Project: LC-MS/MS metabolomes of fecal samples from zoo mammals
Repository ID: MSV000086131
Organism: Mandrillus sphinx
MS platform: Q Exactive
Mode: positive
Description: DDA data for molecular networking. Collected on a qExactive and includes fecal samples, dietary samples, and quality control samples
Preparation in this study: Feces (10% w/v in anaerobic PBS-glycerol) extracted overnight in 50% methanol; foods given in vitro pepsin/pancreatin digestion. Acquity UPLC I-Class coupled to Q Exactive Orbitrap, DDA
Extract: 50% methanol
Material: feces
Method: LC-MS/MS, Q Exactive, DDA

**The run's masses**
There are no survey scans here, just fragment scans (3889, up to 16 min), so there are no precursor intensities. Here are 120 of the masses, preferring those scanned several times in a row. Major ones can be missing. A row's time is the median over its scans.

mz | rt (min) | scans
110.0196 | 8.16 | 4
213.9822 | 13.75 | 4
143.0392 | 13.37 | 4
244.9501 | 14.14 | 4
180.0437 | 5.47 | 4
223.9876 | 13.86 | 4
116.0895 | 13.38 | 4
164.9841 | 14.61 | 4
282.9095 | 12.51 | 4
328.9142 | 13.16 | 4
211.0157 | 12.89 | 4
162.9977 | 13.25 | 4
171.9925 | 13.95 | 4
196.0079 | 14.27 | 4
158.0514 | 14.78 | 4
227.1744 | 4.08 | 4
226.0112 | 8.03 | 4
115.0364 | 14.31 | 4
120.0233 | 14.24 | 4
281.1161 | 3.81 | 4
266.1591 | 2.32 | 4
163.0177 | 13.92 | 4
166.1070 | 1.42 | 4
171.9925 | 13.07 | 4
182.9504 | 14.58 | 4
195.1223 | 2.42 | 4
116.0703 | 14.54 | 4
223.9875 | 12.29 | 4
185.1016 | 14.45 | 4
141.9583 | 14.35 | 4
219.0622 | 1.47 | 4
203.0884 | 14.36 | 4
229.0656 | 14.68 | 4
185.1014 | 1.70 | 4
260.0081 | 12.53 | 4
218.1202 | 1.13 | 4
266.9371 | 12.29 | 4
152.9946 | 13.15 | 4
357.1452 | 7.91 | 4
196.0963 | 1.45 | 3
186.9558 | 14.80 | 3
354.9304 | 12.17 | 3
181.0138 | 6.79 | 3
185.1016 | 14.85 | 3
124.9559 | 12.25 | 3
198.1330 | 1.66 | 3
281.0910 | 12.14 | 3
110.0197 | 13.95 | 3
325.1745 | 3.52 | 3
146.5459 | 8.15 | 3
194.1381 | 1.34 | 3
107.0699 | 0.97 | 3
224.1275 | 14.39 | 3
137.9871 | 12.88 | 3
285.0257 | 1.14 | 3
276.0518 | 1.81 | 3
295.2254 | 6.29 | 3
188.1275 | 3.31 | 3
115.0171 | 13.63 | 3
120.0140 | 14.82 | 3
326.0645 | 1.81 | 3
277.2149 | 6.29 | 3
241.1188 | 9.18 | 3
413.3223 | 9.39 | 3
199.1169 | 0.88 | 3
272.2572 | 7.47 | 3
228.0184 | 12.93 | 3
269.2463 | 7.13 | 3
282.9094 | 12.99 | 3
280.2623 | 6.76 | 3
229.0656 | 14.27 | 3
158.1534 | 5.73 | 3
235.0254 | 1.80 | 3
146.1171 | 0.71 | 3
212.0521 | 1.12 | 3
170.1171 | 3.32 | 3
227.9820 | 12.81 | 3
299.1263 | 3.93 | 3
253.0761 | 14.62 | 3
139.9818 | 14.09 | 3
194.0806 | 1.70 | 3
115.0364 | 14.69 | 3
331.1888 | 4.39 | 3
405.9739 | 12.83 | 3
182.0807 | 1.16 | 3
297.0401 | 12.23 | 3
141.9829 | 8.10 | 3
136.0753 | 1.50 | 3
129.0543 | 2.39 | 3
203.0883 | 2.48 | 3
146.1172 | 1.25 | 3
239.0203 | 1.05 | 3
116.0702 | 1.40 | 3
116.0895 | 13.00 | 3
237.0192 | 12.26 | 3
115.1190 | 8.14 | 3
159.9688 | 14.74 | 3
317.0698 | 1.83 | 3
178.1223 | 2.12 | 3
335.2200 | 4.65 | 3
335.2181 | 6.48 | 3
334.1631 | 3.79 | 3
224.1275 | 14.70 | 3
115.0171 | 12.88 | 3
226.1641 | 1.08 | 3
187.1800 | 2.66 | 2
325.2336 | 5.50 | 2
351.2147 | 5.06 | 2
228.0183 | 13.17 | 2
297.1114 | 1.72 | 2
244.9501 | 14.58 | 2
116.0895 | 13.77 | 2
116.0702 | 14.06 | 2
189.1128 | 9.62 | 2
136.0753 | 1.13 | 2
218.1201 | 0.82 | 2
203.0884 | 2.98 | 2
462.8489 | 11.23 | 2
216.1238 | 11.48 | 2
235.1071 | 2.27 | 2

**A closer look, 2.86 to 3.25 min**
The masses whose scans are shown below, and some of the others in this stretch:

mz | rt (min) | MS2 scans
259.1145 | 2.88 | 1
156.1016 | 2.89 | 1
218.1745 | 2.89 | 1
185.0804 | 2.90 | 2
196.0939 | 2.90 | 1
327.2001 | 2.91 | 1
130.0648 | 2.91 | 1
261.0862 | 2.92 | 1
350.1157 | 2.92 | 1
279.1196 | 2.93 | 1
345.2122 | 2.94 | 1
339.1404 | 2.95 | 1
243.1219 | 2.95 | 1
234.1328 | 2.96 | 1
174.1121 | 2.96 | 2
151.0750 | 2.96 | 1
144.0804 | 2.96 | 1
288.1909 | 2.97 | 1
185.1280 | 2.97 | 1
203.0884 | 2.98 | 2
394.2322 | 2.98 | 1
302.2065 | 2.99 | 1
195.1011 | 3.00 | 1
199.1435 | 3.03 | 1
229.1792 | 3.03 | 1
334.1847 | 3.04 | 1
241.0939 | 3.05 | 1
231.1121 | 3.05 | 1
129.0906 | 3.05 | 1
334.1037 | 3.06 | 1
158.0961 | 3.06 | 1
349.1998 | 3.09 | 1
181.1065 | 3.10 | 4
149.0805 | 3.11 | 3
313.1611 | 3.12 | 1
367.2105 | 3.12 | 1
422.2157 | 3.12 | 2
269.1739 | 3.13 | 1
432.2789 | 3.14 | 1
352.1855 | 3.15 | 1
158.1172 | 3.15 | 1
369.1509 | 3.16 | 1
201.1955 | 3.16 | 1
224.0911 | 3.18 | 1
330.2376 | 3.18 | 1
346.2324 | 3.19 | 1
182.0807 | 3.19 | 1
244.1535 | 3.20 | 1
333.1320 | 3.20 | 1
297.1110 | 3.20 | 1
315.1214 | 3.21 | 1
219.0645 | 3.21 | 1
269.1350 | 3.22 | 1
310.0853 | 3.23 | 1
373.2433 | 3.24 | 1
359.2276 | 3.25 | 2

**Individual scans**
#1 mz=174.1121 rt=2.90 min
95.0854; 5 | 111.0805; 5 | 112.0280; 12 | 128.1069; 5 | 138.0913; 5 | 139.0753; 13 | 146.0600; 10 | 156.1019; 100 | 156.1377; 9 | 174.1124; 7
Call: The ion is C8H16NO3+.
Peaks: 95.0854 = C7H11+ (loss of CH5NO3); 111.0805 = C7H11O+ (loss of CH5NO2); 128.1069 = C7H14NO+ (loss of CH2O2); 138.0913 = C8H12NO+ (loss of 2 H2O); 139.0753 = C8H11O2+ (loss of H2O + NH3); 156.1019 = C8H14NO2+ (loss of H2O); 174.1124 = C8H16NO3+ precursor

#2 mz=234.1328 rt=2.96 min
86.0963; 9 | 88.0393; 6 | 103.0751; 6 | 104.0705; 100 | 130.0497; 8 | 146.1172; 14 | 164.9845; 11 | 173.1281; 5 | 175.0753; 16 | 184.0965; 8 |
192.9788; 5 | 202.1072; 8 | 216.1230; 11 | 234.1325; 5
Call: Tentatively Methyl pantothenate, COC(=O)CCNC(=O)C(O)C(C)(C)CO (C10H19NO5, [M+H]+).
Peaks: 86.0963 = C5H12N+ (loss of C5H8O5); 88.0393 = C3H6NO2+ (loss of C7H14O3); 103.0751 = C5H11O2+ (loss of C5H9NO3); 104.0705 = C4H10NO2+ (loss of C6H10O3); 130.0497 = C5H8NO3+ (loss of C5H12O2); 146.1172 = C7H16NO2+ (loss of C3H4O3); 184.0965 = C9H14NO3+; 202.1072 = C9H16NO4+ (loss of CH4O); 216.1230 = C10H18NO4+ (loss of H2O); 234.1325 = C10H20NO5+ precursor
Chance of each structure for C10H19NO5 [M+H]+: Methyl pantothenate, COC(=O)CCNC(=O)C(O)C(C)(C)CO 62%; not listed 38%

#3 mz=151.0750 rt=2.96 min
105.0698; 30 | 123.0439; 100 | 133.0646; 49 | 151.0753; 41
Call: The ion is C9H11O2+.
Peaks: 105.0698 = C8H9+ (loss of CH2O2); 123.0439 = C7H7O2+ (loss of C2H4); 133.0646 = C9H9O+ (loss of H2O); 151.0753 = C9H11O2+ precursor

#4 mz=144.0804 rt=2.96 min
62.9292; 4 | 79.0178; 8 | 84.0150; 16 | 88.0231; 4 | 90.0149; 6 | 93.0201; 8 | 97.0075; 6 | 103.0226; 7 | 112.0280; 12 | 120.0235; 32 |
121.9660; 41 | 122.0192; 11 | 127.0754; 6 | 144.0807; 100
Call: Ion formula probably C10H10N+. This spectrum alone may not be enough to confirm it. Much of the strong signal is not assigned to this ion.

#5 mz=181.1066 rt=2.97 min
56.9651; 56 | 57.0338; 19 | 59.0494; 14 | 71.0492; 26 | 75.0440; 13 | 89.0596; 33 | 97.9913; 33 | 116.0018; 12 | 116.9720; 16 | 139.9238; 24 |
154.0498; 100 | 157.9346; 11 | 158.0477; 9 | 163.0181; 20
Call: C7H17O5+; most likely C7H16O5 as [M+H]+. No structure assigned. Much of the strong signal is not assigned to this ion.

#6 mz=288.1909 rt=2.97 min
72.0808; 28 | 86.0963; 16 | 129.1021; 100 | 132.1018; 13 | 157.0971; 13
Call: C13H26N3O4+; most likely C13H25N3O4 as [M+H]+. No structure assigned. Likely class: Carboxylic acids and derivatives.
Peaks: 72.0808 = C4H10N+; 86.0963 = C5H12N+; 129.1021 = C6H13N2O+ (loss of C7H13NO3); 132.1018 = C6H14NO2+ (loss of C7H12N2O2); 157.0971 = C7H13N2O2+ (loss of C6H13NO2)
Chance of each structure for C13H25N3O4 [M+H]+: Gly-Val-Leu, CC(C)CC(NC(=O)C(NC(=O)CN)C(C)C)C(=O)O 32%; Gly-Val-Ile, CCC(C)C(NC(=O)C(NC(=O)CN)C(C)C)C(=O)O 7%; not listed 61%

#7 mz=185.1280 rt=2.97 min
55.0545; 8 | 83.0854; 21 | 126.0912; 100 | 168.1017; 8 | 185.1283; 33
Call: The ion is C9H17N2O2+.
Peaks: 55.0545 = C4H7+ (loss of C5H10N2O2); 83.0854 = C6H11+ (loss of C3H6N2O2); 126.0912 = C7H12NO+ (loss of C2H5NO); 168.1017 = C9H14NO2+ (loss of NH3); 185.1283 = C9H17N2O2+ precursor

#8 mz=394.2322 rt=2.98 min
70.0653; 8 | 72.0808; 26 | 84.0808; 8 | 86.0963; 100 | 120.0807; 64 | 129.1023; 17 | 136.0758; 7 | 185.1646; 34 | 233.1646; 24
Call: C20H32N3O5+; most likely C20H31N3O5 as [M+H]+. No structure assigned.
Peaks: 70.0653 = C4H8N+; 72.0808 = C4H10N+; 84.0808 = C5H10N+; 86.0963 = C5H12N+; 120.0807 = C8H10N+; 129.1023 = C6H13N2O+; 136.0758 = C8H10NO+; 185.1646 = C10H21N2O+; 233.1646 = C14H21N2O+ (loss of C6H11NO4)
Chance of each structure for C20H31N3O5 [M+H]+: Ile-Val-Tyr, CCC(C)C(N)C(=O)NC(C(=O)NC(Cc1ccc(O)cc1)C(=O)O)C(C)C 6%; Val-Ile-Tyr, CCC(C)C(NC(=O)C(N)C(C)C)C(=O)NC(Cc1ccc(O)cc1)C(=O)O 5%; not listed 89%

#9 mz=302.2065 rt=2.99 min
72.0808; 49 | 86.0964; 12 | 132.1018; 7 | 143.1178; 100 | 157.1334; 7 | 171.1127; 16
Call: C14H28N3O4+; most likely C14H27N3O4 as [M+H]+. No structure assigned.
Peaks: 72.0808 = C4H10N+; 86.0964 = C5H12N+; 132.1018 = C6H14NO2+ (loss of C8H14N2O2); 143.1178 = C7H15N2O+ (loss of C7H13NO3); 157.1334 = C8H17N2O+ (loss of C6H11NO3); 171.1127 = C8H15N2O2+ (loss of C6H13NO2)
Chance of each structure for C14H27N3O4 [M+H]+: Ala-Val-Ile, CCC(C)C(NC(=O)C(NC(=O)C(C)N)C(C)C)C(=O)O 18%; Ala-Val-Leu, CC(C)CC(NC(=O)C(NC(=O)C(C)N)C(C)C)C(=O)O 12%; not listed 70%

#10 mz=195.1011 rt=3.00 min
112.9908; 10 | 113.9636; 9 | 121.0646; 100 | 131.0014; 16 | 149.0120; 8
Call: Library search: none. Formula candidates: C11H15O3+, score 0.27. Low-mass fragments fit 121.0646 C8H9O+.

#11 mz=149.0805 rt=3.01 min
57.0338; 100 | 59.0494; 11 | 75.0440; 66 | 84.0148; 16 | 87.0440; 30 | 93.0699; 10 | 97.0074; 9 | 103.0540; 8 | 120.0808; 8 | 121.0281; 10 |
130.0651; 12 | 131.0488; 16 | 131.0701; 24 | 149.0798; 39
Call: The ion is C6H13O4+.
Peaks: 57.0338 = C3H5O+ (loss of C3H8O3); 59.0494 = C3H7O+ (loss of C3H6O3); 75.0440 = C3H7O2+ (loss of C3H6O2); 87.0440 = C4H7O2+ (loss of C2H6O2); 131.0701 = C6H11O3+ (loss of H2O); 149.0798 = C6H13O4+ precursor

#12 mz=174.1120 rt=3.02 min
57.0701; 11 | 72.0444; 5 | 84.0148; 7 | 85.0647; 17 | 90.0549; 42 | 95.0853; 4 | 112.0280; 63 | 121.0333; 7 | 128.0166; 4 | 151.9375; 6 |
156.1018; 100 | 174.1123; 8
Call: C8H16NO3+; most likely C8H15NO3 as [M+H]+. No structure assigned.
Peaks: 57.0701 = C4H9+ (loss of C4H7NO3); 72.0444 = C3H6NO+ (loss of C5H10O2); 85.0647 = C5H9O+ (loss of C3H7NO2); 90.0549 = C3H8NO2+ (loss of C5H8O); 95.0853 = C7H11+ (loss of CH5NO3); 156.1018 = C8H14NO2+ (loss of H2O); 174.1123 = C8H16NO3+ precursor

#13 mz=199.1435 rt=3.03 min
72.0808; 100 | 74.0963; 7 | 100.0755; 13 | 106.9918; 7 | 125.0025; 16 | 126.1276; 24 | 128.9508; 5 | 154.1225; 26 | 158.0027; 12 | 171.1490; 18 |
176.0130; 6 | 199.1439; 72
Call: C10H19N2O2+; most likely C10H18N2O2 as [M+H]+. No structure assigned.
Peaks: 72.0808 = C4H10N+ (loss of C6H9NO2); 74.0963 = C4H12N+ (loss of C6H7NO2); 100.0755 = C5H10NO+ (loss of C5H9NO); 126.1276 = C8H16N+ (loss of C2H3NO2); 154.1225 = C9H16NO+ (loss of CH3NO); 171.1490 = C9H19N2O+ (loss of CO); 199.1439 = C10H19N2O2+ precursor
Chance of each structure for C10H18N2O2 [M+H]+: 3,6-Diisopropylpiperazine-2,5-dione, CC(C)C1NC(=O)C(C(C)C)NC1=O 51%; not listed 49%

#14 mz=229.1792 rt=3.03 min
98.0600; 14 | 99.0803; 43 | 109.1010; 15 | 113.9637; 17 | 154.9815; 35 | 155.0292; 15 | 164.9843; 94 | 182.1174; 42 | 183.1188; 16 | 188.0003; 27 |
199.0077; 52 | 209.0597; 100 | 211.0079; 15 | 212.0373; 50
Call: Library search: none. No formula scored well. Low-mass fragments fit 109.1010 C8H13+, 99.0803 C6H11O+.

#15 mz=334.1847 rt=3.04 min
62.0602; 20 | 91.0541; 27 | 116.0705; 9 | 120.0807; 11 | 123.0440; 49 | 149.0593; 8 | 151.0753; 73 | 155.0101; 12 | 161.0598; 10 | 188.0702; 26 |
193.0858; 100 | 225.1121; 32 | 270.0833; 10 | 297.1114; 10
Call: Ion formula probably C15H28NO7+. A better scan would help confirm this.
Peaks: 62.0602 = C2H8NO+; 91.0541 = C7H7+; 116.0705 = C5H10NO2+; 120.0807 = C8H10N+; 123.0440 = C7H7O2+; 149.0593 = C9H9O2+; 151.0753 = C9H11O2+; 161.0598 = C10H9O2+; 225.1121 = C12H17O4+

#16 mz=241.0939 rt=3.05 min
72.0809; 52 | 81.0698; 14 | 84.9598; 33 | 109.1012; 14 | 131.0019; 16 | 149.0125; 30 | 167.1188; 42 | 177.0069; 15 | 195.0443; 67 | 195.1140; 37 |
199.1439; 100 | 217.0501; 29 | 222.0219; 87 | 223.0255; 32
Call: The ion is C12H14N2NaO2+. Another ion of the same compound would help confirm this.

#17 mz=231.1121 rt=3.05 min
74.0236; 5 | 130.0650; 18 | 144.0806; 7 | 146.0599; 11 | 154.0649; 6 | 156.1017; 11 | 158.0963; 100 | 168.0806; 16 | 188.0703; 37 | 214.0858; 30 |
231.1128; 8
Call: Putatively Tetrahydroharman-3-carboxylic acid (C13H14N2O2, [M+H]+): CC1NC(C(=O)O)Cc2c1[nH]c1ccccc21.
Peaks: 74.0236 = C2H4NO2+ (loss of C11H11N); 130.0650 = C9H8N+ indolylmethyl (quinolinium); 144.0806 = C10H10N+ (loss of C3H5NO2); 146.0599 = C9H8NO+ (loss of C4H7NO); 154.0649 = C11H8N+ (loss of C2H7NO2); 158.0963 = C11H12N+ (loss of C2H3NO2); 168.0806 = C12H10N+ (loss of CH5NO2); 188.0703 = C11H10NO2+ (loss of C2H5N); 214.0858 = C13H12NO2+ (loss of NH3); 231.1128 = C13H15N2O2+ precursor

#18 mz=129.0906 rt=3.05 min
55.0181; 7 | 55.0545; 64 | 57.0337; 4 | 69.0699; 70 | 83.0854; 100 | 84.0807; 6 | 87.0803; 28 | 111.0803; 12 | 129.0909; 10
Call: C7H13O2+; most likely C7H12O2 as [M+H]+. No structure assigned.
Peaks: 55.0181 = C3H3O+ (loss of C4H10O); 55.0545 = C4H7+ (loss of C3H6O2); 57.0337 = C3H5O+ (loss of C4H8O); 69.0699 = C5H9+ (loss of C2H4O2); 83.0854 = C6H11+ (loss of CH2O2); 87.0803 = C5H11O+ (loss of C2H2O); 111.0803 = C7H11O+ (loss of H2O); 129.0909 = C7H13O2+ precursor
Chance of each structure for C7H12O2 [M+H]+: CCC1CCCC(=O)O1 4%; 4-butan-2-yloxetan-2-one, CCC(C)C1CC(=O)O1 4%; CC1CCC(=O)OC1C 4%; not listed 88%

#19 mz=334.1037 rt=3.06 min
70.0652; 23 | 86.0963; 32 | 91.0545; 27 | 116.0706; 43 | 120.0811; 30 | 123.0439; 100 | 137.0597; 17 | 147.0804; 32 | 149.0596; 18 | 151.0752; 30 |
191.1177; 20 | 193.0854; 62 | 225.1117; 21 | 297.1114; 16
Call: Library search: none. No formula scored well. Mass differences fit C2H8NO4P to 193.0854. Low-mass fragments fit 137.0597 C8H9O2+, 123.0439 C7H7O2+, 120.0811 C8H10N+, 116.0706 C5H10NO2+, 91.0545 C7H7+, 86.0963 C5H12N+, 70.0652 C4H8N+.

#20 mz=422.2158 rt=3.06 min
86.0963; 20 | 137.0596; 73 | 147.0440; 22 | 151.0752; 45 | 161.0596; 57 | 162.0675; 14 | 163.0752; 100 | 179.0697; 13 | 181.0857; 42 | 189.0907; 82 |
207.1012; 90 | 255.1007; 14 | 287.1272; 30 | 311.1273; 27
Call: The ion is C22H32NO7+.
Peaks: 137.0596 = C8H9O2+; 147.0440 = C9H7O2+; 151.0752 = C9H11O2+; 161.0596 = C10H9O2+; 162.0675 = C10H10O2+•; 163.0752 = C10H11O2+; 179.0697 = C10H11O3+; 181.0857 = C10H13O3+; 189.0907 = C12H13O2+; 207.1012 = C12H15O3+; 287.1272 = C17H19O4+ (loss of C5H13NO3); 311.1273 = C19H19O4+

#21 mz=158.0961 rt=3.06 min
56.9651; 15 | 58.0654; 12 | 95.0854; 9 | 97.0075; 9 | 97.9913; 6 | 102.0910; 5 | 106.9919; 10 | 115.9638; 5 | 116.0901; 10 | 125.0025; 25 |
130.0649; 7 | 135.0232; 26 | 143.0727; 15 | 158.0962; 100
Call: The ion is C11H12N+. May be an in-source fragment.

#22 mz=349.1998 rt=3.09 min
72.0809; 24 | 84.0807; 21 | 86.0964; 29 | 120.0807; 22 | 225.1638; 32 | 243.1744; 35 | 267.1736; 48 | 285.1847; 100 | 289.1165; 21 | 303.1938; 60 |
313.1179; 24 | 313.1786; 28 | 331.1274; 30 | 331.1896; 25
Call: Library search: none. No formula scored well. Mass differences fit H2O to 331.1896, CH2O2 + H2O to 285.1847. Low-mass fragments fit 120.0807 C8H10N+, 86.0964 C5H12N+, 84.0807 C5H10N+, 72.0809 C4H10N+.

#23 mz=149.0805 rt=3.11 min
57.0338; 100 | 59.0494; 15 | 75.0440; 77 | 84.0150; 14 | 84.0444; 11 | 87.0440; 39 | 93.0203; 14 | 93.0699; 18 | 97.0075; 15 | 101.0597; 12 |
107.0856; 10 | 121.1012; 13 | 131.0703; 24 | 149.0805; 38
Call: The ion is C6H13O4+.
Peaks: 57.0338 = C3H5O+ (loss of C3H8O3); 59.0494 = C3H7O+ (loss of C3H6O3); 75.0440 = C3H7O2+ (loss of C3H6O2); 87.0440 = C4H7O2+ (loss of C2H6O2); 101.0597 = C5H9O2+ (loss of CH4O2); 131.0703 = C6H11O3+ (loss of H2O); 149.0805 = C6H13O4+ precursor

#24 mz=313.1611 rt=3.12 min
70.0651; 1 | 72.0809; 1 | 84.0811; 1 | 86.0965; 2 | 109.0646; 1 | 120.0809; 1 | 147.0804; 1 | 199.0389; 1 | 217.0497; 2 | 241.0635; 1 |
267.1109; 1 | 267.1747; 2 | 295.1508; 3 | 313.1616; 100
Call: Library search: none. No formula scored well. Mass differences fit H2O to 295.1508. Low-mass fragments fit 109.0646 C7H9O+, 86.0965 C5H12N+, 84.0811 C5H10N+, 72.0809 C4H10N+, 70.0651 C4H8N+.

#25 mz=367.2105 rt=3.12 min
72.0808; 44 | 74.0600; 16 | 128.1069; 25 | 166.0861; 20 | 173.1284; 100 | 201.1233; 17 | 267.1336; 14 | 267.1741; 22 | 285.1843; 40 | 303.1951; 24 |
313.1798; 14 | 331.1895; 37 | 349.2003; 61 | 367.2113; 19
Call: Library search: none. No formula scored well. Mass differences fit H2O to 349.2003, 3 H2O to 313.1798, CH2O2 + H2O to 303.1951. Low-mass fragments fit 173.1284 C8H17N2O2+, 128.1069 C7H14NO+, 74.0600 C3H8NO+, 72.0808 C4H10N+.

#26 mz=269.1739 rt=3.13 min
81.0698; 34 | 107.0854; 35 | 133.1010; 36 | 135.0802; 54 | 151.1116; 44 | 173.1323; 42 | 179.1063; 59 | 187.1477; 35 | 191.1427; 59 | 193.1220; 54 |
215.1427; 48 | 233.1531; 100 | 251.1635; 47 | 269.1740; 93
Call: C15H25O4+; most likely C15H24O4 as [M+H]+. No structure assigned.
Peaks: 81.0698 = C6H9+ (loss of C9H16O4); 107.0854 = C8H11+ (loss of C7H14O4); 133.1010 = C10H13+ (loss of C5H12O4); 135.0802 = C9H11O+ (loss of C6H14O3); 151.1116 = C10H15O+ (loss of C5H10O3); 173.1323 = C13H17+; 179.1063 = C11H15O2+ (loss of C4H10O2); 187.1477 = C14H19+; 191.1427 = C13H19O+ (loss of C2H6O3); 193.1220 = C12H17O2+ (loss of C3H8O2); 215.1427 = C15H19O+ (loss of 3 H2O); 233.1531 = C15H21O2+ (loss of 2 H2O); 251.1635 = C15H23O3+ (loss of H2O); 269.1740 = C15H25O4+ precursor
Chance of each structure for C15H24O4 [M+H]+: Deoxydihydro-artemisinin, CC1CCC2C(C)C(O)OC3OC4(C)CCC1C32O4 10%; CC1CCC2C(C)COC3OC4(C)CCC1C32OO4 3%; not listed 87%

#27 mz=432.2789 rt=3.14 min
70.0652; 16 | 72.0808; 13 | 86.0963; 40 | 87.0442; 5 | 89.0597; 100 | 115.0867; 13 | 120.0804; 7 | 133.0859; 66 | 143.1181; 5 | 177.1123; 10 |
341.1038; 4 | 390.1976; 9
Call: The ion is C18H42NO10+. Likely class: Organooxygen compounds.
Peaks: 87.0442 = C4H7O2+; 89.0597 = C4H9O2+; 133.0859 = C6H13O3+; 177.1123 = C8H17O4+

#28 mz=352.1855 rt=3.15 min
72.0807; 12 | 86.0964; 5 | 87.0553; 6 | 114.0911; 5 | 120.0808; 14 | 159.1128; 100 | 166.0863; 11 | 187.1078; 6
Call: [M+H]+ of C17H25N3O5; a weak lead is Val-Ser-Phe, CC(C)C(N)C(=O)NC(CO)C(=O)NC(Cc1ccccc1)C(=O)O or something close to it. Likely class: Polypeptides.
Peaks: 72.0807 = C4H10N+; 86.0964 = C5H12N+; 87.0553 = C3H7N2O+; 114.0911 = C6H12NO+; 120.0808 = C8H10N+; 159.1128 = C7H15N2O2+ (loss of C10H11NO3); 166.0863 = C9H12NO2+ (loss of C8H14N2O3); 187.1078 = C8H15N2O3+ (loss of C9H11NO2)

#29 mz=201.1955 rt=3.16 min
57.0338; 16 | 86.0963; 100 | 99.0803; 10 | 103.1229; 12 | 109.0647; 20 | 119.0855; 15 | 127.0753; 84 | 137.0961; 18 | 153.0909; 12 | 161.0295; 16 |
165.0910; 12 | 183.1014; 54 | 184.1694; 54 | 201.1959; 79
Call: C11H25N2O+; most likely C11H24N2O as [M+H]+. No structure assigned.

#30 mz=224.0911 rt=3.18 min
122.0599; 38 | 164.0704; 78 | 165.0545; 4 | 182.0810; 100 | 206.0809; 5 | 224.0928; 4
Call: C11H14NO4+; most likely C11H13NO4 as [M+H]+. No structure assigned. Likely class: Phenylpropanoic acids.
Peaks: 122.0599 = C7H8NO+ (loss of C4H6O3); 164.0704 = C9H10NO2+ (loss of C2H4O2); 165.0545 = C9H9O3+ (loss of C2H5NO); 182.0810 = C9H12NO3+ (loss of C2H2O); 206.0809 = C11H12NO3+ (loss of H2O); 224.0928 = C11H14NO4+ precursor
Chance of each structure for C11H13NO4 [M+H]+: 3-(3-acetamido-4-hydroxyphenyl)propanoic acid, CC(=O)Nc1cc(CCC(=O)O)ccc1O 26%; not listed 74%

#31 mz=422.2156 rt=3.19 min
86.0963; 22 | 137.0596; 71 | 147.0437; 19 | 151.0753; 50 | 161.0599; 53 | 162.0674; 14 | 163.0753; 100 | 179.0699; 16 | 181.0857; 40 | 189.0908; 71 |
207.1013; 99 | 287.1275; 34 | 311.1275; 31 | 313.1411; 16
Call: The ion is C22H32NO7+.
Peaks: 137.0596 = C8H9O2+; 147.0437 = C9H7O2+; 151.0753 = C9H11O2+; 161.0599 = C10H9O2+; 162.0674 = C10H10O2+•; 163.0753 = C10H11O2+; 179.0699 = C10H11O3+; 181.0857 = C10H13O3+; 189.0908 = C12H13O2+; 207.1013 = C12H15O3+; 287.1275 = C17H19O4+ (loss of C5H13NO3); 311.1275 = C19H19O4+

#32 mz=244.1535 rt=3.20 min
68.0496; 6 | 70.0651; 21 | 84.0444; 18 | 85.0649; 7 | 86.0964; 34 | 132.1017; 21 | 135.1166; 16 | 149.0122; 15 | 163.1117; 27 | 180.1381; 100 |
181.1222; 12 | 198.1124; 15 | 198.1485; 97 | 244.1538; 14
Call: The ion is C12H22NO4+. Likely class: Carboxylic acids and derivatives.
Peaks: 68.0496 = C4H6N+ (loss of C8H16O4); 70.0651 = C4H8N+ (loss of C8H14O4); 84.0444 = C4H6NO+ (loss of C8H16O3); 85.0649 = C5H9O+ (loss of C7H13NO3); 86.0964 = C5H12N+ (loss of C7H10O4); 132.1017 = C6H14NO2+ (loss of C6H8O2); 135.1166 = C10H15+ (loss of C2H7NO4); 163.1117 = C11H15O+; 180.1381 = C11H18NO+ (loss of CH2O2 + H2O); 181.1222 = C11H17O2+ (loss of CH5NO2); 198.1124 = C10H16NO3+ (loss of C2H6O); 198.1485 = C11H20NO2+ (loss of CH2O2); 244.1538 = C12H22NO4+ precursor

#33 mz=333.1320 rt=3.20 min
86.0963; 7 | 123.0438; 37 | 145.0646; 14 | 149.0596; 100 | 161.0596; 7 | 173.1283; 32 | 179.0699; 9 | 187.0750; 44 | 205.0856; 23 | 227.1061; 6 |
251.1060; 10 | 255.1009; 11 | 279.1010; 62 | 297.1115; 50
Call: The ion is C18H21O6+.
Peaks: 123.0438 = C7H7O2+; 145.0646 = C10H9O+ (loss of C8H12O5); 149.0596 = C9H9O2+ (loss of C9H12O4); 161.0596 = C10H9O2+ (loss of C8H12O4); 179.0699 = C10H11O3+ (loss of C8H10O3); 187.0750 = C12H11O2+ (loss of C6H10O4); 205.0856 = C12H13O3+ (loss of C6H8O3); 227.1061 = C15H15O2+ (loss of C3H6O4); 251.1060 = C17H15O2+; 255.1009 = C16H15O3+ (loss of C2H6O3); 279.1010 = C18H15O3+ (loss of 3 H2O); 297.1115 = C18H17O4+ (loss of 2 H2O)

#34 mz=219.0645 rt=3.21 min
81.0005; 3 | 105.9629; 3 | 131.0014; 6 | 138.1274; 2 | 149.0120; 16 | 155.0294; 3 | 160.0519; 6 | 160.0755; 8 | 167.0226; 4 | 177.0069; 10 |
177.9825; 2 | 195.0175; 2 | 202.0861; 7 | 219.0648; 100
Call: Ion formula probably C12H11O4+. Another ion of the same compound would help confirm this.

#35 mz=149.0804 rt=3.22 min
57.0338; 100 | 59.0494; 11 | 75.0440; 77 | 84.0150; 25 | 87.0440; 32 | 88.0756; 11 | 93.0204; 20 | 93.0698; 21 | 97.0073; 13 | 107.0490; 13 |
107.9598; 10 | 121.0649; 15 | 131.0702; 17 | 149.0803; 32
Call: The ion is C6H13O4+.
Peaks: 57.0338 = C3H5O+ (loss of C3H8O3); 59.0494 = C3H7O+ (loss of C3H6O3); 75.0440 = C3H7O2+ (loss of C3H6O2); 87.0440 = C4H7O2+ (loss of C2H6O2); 131.0702 = C6H11O3+ (loss of H2O); 149.0803 = C6H13O4+ precursor

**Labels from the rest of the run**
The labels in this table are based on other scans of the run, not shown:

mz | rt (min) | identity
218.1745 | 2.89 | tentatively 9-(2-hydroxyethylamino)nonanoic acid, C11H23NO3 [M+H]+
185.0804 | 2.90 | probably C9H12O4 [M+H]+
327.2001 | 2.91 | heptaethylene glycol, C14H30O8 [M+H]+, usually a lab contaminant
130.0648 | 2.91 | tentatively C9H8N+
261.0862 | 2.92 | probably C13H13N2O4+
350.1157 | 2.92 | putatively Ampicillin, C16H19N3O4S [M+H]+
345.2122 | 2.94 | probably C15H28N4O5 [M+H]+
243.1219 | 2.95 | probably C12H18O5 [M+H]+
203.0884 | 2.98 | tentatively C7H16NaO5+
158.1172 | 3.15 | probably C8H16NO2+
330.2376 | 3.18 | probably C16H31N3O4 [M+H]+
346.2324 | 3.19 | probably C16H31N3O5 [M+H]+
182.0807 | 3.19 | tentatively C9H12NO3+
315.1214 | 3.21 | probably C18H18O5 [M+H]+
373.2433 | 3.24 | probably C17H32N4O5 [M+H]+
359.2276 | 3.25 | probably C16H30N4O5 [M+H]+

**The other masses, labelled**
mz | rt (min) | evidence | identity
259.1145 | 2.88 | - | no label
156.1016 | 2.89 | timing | probably [M+H-H2O]+ of the molecule that gives 174.1121 (C8H15NO3)
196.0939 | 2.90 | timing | probably [M+Na]+ of the molecule that gives 174.1121 (C8H15NO3)
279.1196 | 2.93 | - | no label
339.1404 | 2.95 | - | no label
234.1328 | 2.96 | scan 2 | tentatively Methyl pantothenate, C10H19NO5 [M+H]+
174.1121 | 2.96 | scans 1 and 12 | probably C8H15NO3 [M+H]+
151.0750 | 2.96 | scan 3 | C9H11O2+
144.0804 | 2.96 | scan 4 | tentatively C10H10N+ (the spectrum may be mixed)
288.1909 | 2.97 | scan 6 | probably C13H25N3O4 [M+H]+
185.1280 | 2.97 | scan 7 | C9H17N2O2+
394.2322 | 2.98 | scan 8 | probably C20H31N3O5 [M+H]+
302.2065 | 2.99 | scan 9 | probably C14H27N3O4 [M+H]+
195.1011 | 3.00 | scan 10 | no label
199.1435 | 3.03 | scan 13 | probably C10H18N2O2 [M+H]+
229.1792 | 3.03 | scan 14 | no label
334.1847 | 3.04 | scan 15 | tentatively C15H28NO7+
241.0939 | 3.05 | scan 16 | probably C12H14N2NaO2+
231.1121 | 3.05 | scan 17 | putatively Tetrahydroharman-3-carboxylic acid, C13H14N2O2 [M+H]+
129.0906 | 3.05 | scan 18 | probably C7H12O2 [M+H]+
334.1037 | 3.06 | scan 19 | no label
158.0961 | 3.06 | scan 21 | probably C11H12N+
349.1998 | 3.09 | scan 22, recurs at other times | no label (perhaps background, or a peak's tail)
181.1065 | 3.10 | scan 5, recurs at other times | probably C7H16O5 [M+H]+ (the spectrum may be mixed) (perhaps background, or a peak's tail)
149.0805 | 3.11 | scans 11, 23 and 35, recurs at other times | C6H13O4+ (perhaps background, or a peak's tail)
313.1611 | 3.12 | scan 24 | no label
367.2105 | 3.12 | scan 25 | no label
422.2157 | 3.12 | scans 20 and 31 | C22H32NO7+
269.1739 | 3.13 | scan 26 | probably C15H24O4 [M+H]+
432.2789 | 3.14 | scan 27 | C18H42NO10+
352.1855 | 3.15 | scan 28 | tentatively Val-Ser-Phe or an isomer, C17H25N3O5 [M+H]+
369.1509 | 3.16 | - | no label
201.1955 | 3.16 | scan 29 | probably C11H24N2O [M+H]+
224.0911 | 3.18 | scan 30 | probably C11H13NO4 [M+H]+
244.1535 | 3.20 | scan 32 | C12H22NO4+
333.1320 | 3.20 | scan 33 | C18H21O6+
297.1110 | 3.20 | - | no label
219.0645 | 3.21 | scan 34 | tentatively C12H11O4+
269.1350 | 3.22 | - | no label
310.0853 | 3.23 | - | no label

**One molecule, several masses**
- At 2.96 min, 3 masses probably come from one molecule, C8H15NO3: 174.1121 [M+H]+, 196.0939 [M+Na]+ and 156.1016 [M+H-H2O]+.